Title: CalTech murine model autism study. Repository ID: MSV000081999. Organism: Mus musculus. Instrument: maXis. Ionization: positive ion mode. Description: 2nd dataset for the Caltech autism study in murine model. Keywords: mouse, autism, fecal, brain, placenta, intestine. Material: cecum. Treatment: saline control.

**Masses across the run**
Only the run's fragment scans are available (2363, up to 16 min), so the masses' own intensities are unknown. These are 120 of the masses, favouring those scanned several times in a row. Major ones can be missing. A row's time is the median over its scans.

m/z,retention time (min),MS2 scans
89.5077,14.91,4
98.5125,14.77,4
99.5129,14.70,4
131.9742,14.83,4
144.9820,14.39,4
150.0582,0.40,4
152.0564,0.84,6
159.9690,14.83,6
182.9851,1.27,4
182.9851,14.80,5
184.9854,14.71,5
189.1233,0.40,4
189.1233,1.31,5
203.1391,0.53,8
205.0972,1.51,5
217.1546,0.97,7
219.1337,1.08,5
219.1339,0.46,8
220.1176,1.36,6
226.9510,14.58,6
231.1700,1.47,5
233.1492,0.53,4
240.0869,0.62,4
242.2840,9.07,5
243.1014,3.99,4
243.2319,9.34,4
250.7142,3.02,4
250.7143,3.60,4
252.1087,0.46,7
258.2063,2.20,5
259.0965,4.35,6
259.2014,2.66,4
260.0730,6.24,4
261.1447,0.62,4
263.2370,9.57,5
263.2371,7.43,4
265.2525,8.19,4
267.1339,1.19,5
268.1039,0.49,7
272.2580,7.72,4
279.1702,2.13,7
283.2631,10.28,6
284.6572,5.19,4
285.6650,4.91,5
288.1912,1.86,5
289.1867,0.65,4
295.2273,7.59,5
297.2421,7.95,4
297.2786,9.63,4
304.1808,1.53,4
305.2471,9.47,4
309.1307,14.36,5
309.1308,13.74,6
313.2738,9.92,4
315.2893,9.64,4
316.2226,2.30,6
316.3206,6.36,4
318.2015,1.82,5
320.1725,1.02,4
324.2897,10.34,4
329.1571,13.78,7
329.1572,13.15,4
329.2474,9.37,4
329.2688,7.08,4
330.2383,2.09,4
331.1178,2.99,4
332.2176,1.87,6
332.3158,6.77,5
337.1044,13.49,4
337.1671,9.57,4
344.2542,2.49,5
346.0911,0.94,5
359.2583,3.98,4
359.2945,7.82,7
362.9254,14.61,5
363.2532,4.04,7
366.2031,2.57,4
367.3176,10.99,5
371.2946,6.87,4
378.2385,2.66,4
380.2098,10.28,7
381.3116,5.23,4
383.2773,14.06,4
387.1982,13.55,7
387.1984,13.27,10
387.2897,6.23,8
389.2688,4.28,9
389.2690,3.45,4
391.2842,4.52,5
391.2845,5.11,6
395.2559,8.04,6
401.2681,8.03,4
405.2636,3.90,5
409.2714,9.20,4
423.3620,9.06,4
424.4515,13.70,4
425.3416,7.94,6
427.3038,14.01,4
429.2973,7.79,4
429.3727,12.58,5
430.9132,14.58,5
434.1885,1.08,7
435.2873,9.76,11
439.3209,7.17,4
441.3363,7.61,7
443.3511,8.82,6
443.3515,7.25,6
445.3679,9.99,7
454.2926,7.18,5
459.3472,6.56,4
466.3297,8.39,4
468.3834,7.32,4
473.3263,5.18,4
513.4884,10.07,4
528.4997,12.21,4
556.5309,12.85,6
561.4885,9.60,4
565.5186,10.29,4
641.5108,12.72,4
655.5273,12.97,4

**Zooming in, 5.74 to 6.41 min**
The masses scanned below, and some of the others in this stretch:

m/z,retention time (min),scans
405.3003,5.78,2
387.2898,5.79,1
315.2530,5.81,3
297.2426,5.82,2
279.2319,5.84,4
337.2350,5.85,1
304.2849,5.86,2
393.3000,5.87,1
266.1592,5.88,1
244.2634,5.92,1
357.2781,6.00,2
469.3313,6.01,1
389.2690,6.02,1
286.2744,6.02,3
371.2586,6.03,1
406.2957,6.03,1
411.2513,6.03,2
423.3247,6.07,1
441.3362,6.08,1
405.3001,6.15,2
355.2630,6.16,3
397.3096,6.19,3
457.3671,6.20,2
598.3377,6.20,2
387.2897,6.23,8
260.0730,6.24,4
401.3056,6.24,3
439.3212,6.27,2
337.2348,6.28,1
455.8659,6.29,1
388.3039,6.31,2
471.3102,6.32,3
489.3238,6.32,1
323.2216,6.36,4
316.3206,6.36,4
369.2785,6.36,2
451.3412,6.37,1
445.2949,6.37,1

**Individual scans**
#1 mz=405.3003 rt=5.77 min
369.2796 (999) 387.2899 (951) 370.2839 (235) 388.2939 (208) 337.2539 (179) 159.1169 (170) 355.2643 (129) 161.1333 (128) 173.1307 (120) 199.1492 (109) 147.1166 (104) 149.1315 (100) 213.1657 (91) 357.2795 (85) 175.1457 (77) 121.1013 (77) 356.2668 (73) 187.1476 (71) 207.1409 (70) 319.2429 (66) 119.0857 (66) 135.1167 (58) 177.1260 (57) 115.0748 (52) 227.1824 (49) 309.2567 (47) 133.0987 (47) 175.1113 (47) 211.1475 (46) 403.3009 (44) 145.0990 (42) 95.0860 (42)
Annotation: Ion C25H41O4+, likely [M+H]+ of C25H40O4; structure open. Class: Steroids and steroid derivatives.
Peak assignments:
- 95.0860: C7H11+
- 115.0748: C6H11O2+
- 119.0857: C9H11+
- 121.1013: C9H13+
- 135.1167: C10H15+
- 147.1166: C11H15+
- 149.1315: C11H17+
- 159.1169: C12H15+
- 161.1333: C12H17+
- 175.1113: C12H15O+
- 187.1476: C14H19+
- 211.1475: C16H19+
- 309.2567: C23H33+
- 319.2429: C24H31+
- 357.2795: C24H37O2+ loss of CH4O2
- 369.2796: C25H37O2+ loss of 2 H2O
- 387.2899: C25H39O3+ loss of H2O

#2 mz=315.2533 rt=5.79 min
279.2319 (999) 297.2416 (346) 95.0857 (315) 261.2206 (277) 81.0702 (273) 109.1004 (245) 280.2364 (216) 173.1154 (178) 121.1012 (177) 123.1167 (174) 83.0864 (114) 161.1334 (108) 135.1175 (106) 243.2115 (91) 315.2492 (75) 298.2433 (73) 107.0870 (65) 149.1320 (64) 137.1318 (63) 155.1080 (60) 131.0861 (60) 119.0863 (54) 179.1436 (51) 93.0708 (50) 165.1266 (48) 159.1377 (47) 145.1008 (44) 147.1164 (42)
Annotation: The ion is C18H35O4+.
Peak assignments:
- 81.0702: C6H9+
- 83.0864: C6H11+
- 95.0857: C7H11+
- 109.1004: C8H13+
- 119.0863: C9H11+
- 121.1012: C9H13+
- 123.1167: C9H15+ loss of C9H20O4
- 131.0861: C10H11+
- 135.1175: C10H15+
- 137.1318: C10H17+ loss of C8H18O4
- 145.1008: C11H13+
- 147.1164: C11H15+
- 149.1320: C11H17+
- 159.1377: C9H19O2+ loss of C9H16O2
- 165.1266: C11H17O+
- 243.2115: C18H27+
- 261.2206: C18H29O+ loss of 3 H2O
- 279.2319: C18H31O2+ loss of 2 H2O
- 297.2416: C18H33O3+ loss of H2O
- 315.2492: precursor

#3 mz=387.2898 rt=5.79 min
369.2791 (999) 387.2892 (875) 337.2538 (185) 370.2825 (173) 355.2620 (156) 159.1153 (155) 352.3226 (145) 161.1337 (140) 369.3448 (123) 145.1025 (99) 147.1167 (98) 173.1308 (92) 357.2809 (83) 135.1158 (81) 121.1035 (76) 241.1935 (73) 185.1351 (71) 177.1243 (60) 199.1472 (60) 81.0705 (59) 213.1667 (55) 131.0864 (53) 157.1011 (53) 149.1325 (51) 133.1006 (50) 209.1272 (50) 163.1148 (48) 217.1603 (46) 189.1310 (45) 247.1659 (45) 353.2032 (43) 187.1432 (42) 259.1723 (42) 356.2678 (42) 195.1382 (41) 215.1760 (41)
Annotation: Elutes with scan 1, and the two masses fit one molecule, C25H40O4, as [M+H]+ there and [M+H-H2O]+ here. The ion is then C25H39O3+.
Peak assignments:
- 81.0705: C6H9+
- 131.0864: C10H11+
- 133.1006: C10H13+
- 135.1158: C10H15+
- 147.1167: C11H15+
- 149.1325: C11H17+
- 157.1011: C12H13+
- 195.1382: C12H19O2+ loss of C13H20O
- 199.1472: C15H19+ loss of C10H20O3
- 355.2620: C24H35O2+ loss of CH4O
- 369.2791: C25H37O2+ loss of H2O
- 387.2892: precursor

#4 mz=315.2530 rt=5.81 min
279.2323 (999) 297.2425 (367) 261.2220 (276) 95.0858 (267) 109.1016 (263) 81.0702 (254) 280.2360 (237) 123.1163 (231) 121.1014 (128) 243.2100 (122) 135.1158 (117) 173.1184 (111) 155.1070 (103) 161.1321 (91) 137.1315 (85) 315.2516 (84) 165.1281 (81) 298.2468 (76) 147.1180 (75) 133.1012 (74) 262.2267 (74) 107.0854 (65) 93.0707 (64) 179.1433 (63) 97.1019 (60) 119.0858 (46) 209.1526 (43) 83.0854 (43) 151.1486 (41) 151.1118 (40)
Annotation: The ion is C18H35O4+.
Peak assignments:
- 81.0702: C6H9+
- 83.0854: C6H11+
- 93.0707: C7H9+
- 95.0858: C7H11+
- 97.1019: C7H13+
- 107.0854: C8H11+
- 109.1016: C8H13+
- 119.0858: C9H11+
- 121.1014: C9H13+
- 123.1163: C9H15+ loss of C9H20O4
- 133.1012: C10H13+
- 135.1158: C10H15+
- 137.1315: C10H17+ loss of C8H18O4
- 151.1118: C10H15O+
- 151.1486: C11H19+ loss of C7H16O4
- 155.1070: C9H15O2+ loss of C9H20O2
- 161.1321: C12H17+
- 165.1281: C11H17O+
- 243.2100: C18H27+
- 261.2220: C18H29O+ loss of 3 H2O
- 279.2323: C18H31O2+ loss of 2 H2O
- 297.2425: C18H33O3+ loss of H2O
- 315.2516: precursor

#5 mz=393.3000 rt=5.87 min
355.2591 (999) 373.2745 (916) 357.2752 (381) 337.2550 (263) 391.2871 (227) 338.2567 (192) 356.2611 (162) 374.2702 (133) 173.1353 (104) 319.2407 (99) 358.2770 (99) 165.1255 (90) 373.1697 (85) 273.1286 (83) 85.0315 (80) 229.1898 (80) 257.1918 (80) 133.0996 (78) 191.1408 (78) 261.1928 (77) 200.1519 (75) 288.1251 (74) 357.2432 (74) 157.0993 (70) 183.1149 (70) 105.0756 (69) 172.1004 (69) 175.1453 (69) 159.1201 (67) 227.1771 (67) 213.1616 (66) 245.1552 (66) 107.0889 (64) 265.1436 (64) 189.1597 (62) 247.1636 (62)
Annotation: Ion formula probably C24H41O4+.

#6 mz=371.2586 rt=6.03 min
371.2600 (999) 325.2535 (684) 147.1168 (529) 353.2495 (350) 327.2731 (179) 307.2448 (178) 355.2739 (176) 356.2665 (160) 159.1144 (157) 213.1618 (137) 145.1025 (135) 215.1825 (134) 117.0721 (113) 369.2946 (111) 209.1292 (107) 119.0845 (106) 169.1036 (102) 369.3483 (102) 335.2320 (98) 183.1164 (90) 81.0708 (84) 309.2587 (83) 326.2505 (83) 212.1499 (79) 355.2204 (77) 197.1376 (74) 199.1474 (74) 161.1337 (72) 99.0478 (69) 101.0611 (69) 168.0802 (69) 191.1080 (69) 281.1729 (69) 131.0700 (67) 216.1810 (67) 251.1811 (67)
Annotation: Neutral losses: CH2O2 to 325.2535. Fragments with one fitting formula: 147.1168 C11H15+, 131.0700 C6H11O3+.

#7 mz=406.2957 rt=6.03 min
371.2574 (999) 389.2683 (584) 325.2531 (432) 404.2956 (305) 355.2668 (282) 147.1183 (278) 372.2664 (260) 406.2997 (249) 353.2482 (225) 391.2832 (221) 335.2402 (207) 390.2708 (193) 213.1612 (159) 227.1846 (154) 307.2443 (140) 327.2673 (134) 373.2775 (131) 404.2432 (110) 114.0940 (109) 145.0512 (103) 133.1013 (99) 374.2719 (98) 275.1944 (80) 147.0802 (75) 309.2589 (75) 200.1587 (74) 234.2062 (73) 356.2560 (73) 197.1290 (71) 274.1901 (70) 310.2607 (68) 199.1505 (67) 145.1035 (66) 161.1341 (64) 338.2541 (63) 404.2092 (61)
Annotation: Ion C24H40NO4+, likely [M+NH4]+ of C24H36O4; structure open. Class: Steroids and steroid derivatives. This scan alone may not settle the call.
Peak assignments:
- 133.1013: C10H13+
- 147.0802: C10H11O+
- 234.2062: C12H28NO3+ loss of C12H12O
- 325.2531: C23H33O+
- 327.2673: C23H35O+ loss of CH5NO3
- 353.2482: C24H33O2+ loss of 2 H2O + NH3
- 371.2574: C24H35O3+ loss of H2O + NH3
- 372.2664: C24H36O3+•
- 389.2683: C24H37O4+ loss of NH3
- 406.2997: precursor
Candidates for C24H36O4 [M+NH4]+, with the chance of each:
- 3,12-Diketocholanic acid, CC(CCC(=O)O)C1CCC2C3CCC4CC(=O)CCC4(C)C3CC(=O)C12C, p=0.36
- 3,7-Diketocholanic acid, CC(CCC(=O)O)C1CCC2C3C(=O)CC4CC(=O)CCC4(C)C3CCC12C, p=0.03
- other, p=0.61

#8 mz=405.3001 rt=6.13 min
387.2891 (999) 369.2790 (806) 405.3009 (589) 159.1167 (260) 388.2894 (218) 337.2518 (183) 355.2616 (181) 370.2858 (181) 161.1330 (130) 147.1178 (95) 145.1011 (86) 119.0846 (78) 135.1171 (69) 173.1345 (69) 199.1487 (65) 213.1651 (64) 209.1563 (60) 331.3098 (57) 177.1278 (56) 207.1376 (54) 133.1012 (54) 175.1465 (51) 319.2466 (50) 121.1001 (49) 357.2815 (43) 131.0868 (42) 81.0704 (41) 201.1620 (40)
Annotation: Ion C25H41O4+, likely [M+H]+ of C25H40O4; structure open. Class: Steroids and steroid derivatives.
Peak assignments:
- 81.0704: C6H9+
- 119.0846: C9H11+
- 121.1001: C9H13+
- 133.1012: C10H13+
- 135.1171: C10H15+
- 145.1011: C11H13+
- 159.1167: C12H15+
- 161.1330: C12H17+
- 177.1278: C12H17O+
- 199.1487: C15H19+
- 207.1376: C13H19O2+ loss of C12H22O2
- 337.2518: C24H33O+
- 355.2616: C24H35O2+
- 369.2790: C25H37O2+ loss of 2 H2O
- 370.2858: C25H38O2+•
- 387.2891: C25H39O3+ loss of H2O
- 405.3009: precursor

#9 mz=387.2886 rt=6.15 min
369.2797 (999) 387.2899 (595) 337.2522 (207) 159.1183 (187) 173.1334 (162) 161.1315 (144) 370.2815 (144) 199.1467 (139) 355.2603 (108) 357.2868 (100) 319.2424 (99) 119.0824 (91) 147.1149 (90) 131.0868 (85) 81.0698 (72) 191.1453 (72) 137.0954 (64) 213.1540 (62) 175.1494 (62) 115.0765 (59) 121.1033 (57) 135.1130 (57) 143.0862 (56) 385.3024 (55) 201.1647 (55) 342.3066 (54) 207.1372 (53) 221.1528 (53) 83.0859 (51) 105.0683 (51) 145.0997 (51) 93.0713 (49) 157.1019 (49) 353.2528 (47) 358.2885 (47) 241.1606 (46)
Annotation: The ion is C25H39O3+.
Peak assignments:
- 81.0698: C6H9+
- 83.0859: C6H11+
- 137.0954: C9H13O+
- 143.0862: C11H11+
- 157.1019: C12H13+
- 161.1315: C12H17+
- 207.1372: C13H19O2+ loss of C12H20O
- 221.1528: C14H21O2+ loss of C11H18O
- 319.2424: C24H31+
- 337.2522: C24H33O+
- 369.2797: C25H37O2+ loss of H2O
- 387.2899: precursor

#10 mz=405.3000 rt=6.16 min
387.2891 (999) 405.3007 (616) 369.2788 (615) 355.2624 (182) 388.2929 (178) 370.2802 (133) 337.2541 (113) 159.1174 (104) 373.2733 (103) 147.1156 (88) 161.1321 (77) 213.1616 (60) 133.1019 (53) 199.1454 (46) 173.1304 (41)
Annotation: Ion C25H41O4+, likely [M+H]+ of C25H40O4; structure open. Class: Steroids and steroid derivatives.
Peak assignments:
- 133.1019: C10H13+
- 159.1174: C12H15+
- 161.1321: C12H17+
- 355.2624: C24H35O2+
- 369.2788: C25H37O2+ loss of 2 H2O
- 373.2733: C24H37O3+ loss of CH4O
- 387.2891: C25H39O3+ loss of H2O

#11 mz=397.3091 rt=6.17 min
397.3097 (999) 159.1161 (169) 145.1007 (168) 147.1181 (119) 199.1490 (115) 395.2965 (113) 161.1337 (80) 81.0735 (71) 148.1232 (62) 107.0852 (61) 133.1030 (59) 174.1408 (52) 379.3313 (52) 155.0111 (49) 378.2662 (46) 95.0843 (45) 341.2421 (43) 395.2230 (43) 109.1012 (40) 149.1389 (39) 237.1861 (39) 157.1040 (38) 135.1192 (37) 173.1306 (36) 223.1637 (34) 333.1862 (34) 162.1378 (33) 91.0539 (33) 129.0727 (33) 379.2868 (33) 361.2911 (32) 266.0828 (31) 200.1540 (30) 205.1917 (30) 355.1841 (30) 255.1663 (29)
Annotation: Ion formula probably C27H41O2+.

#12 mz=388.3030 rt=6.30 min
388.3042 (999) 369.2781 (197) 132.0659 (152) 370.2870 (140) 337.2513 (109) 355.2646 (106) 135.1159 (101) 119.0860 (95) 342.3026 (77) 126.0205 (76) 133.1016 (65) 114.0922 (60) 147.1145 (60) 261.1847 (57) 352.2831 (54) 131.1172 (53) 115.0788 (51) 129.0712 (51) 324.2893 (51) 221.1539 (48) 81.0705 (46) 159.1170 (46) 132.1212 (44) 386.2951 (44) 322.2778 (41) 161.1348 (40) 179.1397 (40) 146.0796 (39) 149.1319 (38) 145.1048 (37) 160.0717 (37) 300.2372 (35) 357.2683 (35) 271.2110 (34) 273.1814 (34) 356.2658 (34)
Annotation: Neutral losses: 2 H2O to 352.2831. Fragments with one fitting formula: 159.1170 C12H15+, 149.1319 C11H17+, 133.1016 C10H13+, 132.0659 C5H10NO3+, 119.0860 C9H11+.

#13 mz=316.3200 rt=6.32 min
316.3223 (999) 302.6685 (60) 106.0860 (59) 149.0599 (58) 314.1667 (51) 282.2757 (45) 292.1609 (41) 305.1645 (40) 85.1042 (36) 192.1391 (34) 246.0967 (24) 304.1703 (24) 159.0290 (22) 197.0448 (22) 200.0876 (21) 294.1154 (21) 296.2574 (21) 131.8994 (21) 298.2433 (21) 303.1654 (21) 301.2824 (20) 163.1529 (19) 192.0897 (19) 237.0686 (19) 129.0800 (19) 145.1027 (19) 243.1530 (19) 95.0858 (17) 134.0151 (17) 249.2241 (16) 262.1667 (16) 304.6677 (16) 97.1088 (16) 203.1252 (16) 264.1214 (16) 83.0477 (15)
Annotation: The ion is C19H42NO2+. This scan alone may not settle the call.

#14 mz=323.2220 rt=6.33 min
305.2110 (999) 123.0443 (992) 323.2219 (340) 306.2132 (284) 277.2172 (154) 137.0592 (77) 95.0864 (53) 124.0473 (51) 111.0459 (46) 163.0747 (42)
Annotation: Ion C19H31O4+, likely [M+H]+ of C19H30O4; structure open.
Peak assignments:
- 95.0864: C7H11+
- 123.0443: C7H7O2+
- 137.0592: C8H9O2+ loss of C11H22O2
- 163.0747: C10H11O2+ loss of C9H20O2
- 305.2110: C19H29O3+ loss of H2O
- 323.2219: precursor
Candidates for C19H30O4 [M+H]+, with the chance of each:
- O=C(O)CCCCCCCCCCCCc1cc(O)cc(O)c1 (in silico), p=0.17
- other, p=0.83

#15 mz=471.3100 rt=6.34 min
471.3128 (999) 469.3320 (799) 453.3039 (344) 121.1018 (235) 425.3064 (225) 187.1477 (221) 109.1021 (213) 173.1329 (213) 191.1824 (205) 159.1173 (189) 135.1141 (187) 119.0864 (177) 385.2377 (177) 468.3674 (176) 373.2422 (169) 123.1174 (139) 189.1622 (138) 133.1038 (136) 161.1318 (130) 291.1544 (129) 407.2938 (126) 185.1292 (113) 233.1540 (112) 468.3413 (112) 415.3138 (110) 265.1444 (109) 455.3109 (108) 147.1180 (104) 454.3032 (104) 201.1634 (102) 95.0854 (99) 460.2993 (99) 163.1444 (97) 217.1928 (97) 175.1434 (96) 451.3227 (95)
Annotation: Ion formula probably C29H43O5+.

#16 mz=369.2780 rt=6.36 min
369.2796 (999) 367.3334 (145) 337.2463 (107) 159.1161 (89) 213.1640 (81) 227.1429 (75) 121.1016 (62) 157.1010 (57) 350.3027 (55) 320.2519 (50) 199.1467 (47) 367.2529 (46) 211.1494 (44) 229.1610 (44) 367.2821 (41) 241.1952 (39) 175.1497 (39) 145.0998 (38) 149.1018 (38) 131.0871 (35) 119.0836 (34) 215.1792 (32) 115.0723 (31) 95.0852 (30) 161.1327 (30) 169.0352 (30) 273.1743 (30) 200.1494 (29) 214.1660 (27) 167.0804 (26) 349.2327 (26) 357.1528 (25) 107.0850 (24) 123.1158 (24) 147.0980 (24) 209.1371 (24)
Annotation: Ion formula probably C25H37O2+.

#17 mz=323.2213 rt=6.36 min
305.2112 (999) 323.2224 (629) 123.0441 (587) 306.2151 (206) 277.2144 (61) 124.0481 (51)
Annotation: Ion C19H31O4+, likely [M+H]+ of C19H30O4; structure open. This scan alone may not settle the call.
Peak assignments:
- 123.0441: C7H7O2+
- 305.2112: C19H29O3+ loss of H2O
- 323.2224: precursor
Candidates for C19H30O4 [M+H]+, with the chance of each:
- 1-(3,5-dihydroxyphenyl)-12-hydroxytridecan-2-one, CC(O)CCCCCCCCCC(=O)Cc1cc(O)cc(O)c1, p=0.05
- O=C(O)CCCCCCCCCCCCc1ccc(O)c(O)c1 (in silico), p=0.03
- 7-(4-hexyl-3,5-dihydroxyphenyl)heptanoic acid, CCCCCCc1c(O)cc(CCCCCCC(=O)O)cc1O, p=0.03
- other, p=0.89

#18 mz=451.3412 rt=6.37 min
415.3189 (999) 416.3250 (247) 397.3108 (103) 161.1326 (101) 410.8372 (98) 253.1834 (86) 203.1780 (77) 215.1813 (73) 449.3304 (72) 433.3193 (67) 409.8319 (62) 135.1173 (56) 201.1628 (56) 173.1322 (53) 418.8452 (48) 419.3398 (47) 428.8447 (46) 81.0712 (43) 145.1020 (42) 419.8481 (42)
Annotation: Ion C27H47O5+, likely [M+H]+ of C27H46O5; structure open.
Peak assignments:
- 135.1173: C10H15+
- 145.1020: C11H13+
- 161.1326: C12H17+
- 173.1322: C13H17+
- 201.1628: C15H21+
- 397.3108: C27H41O2+ loss of 3 H2O
- 415.3189: C27H43O3+ loss of 2 H2O

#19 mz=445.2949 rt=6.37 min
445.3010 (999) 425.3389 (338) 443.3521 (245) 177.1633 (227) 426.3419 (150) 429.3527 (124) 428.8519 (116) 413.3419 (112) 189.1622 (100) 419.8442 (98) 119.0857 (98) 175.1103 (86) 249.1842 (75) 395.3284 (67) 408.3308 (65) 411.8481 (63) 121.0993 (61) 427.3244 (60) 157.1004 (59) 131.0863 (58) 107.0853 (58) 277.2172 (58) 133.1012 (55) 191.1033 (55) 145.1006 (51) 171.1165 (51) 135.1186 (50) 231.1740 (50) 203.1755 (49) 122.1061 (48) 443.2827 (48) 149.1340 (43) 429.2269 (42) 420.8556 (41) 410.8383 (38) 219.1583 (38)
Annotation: Fragments with one fitting formula: 171.1165 C13H15+, 145.1006 C11H13+, 133.1012 C10H13+, 119.0857 C9H11+, 107.0853 C8H11+.

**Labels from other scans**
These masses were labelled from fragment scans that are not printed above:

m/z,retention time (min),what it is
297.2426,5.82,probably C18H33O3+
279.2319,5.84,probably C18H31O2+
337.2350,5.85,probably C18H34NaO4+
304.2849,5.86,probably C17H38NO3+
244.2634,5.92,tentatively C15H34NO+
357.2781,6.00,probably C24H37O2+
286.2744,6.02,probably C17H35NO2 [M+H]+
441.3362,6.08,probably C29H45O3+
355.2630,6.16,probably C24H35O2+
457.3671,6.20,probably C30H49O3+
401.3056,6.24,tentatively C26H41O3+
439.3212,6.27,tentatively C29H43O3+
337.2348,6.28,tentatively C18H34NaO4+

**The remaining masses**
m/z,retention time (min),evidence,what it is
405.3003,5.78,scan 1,probably C25H40O4 [M+H]+
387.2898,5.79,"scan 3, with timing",probably [M+H-H2O]+ of the molecule that gives 405.3003 (C25H40O4)
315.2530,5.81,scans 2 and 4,C18H35O4+
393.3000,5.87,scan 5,tentatively C24H41O4+
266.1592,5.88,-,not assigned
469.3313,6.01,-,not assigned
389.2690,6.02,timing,probably [M+H]+ of the molecule that gives 406.2957 (C24H36O4)
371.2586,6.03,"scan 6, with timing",probably [M+H-H2O]+ of the molecule that gives 406.2957 (C24H36O4)
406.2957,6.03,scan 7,probably C24H36O4 [M+NH4]+
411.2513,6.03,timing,probably [M+Na]+ of the molecule that gives 406.2957 (C24H36O4)
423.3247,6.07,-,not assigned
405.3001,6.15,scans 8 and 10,probably C25H40O4 [M+H]+
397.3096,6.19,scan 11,tentatively C27H41O2+
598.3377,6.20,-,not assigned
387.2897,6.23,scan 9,C25H39O3+
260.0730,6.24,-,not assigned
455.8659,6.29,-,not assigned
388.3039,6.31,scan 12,not assigned
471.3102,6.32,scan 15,tentatively C29H43O5+
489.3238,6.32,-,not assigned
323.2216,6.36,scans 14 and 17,probably C19H30O4 [M+H]+
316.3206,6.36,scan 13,probably C19H42NO2+
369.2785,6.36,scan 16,tentatively C25H37O2+
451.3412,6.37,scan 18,probably C27H46O5 [M+H]+
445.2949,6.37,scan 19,not assigned

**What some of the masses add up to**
- At 5.78 min, 2 masses probably come from one molecule, C25H40O4: 405.3003 [M+H]+ and 387.2898 [M+H-H2O]+.
- At 6.03 min, 4 masses probably come from one molecule, C24H36O4: 406.2957 [M+NH4]+, 389.2690 [M+H]+, 411.2513 [M+Na]+ and 371.2586 [M+H-H2O]+.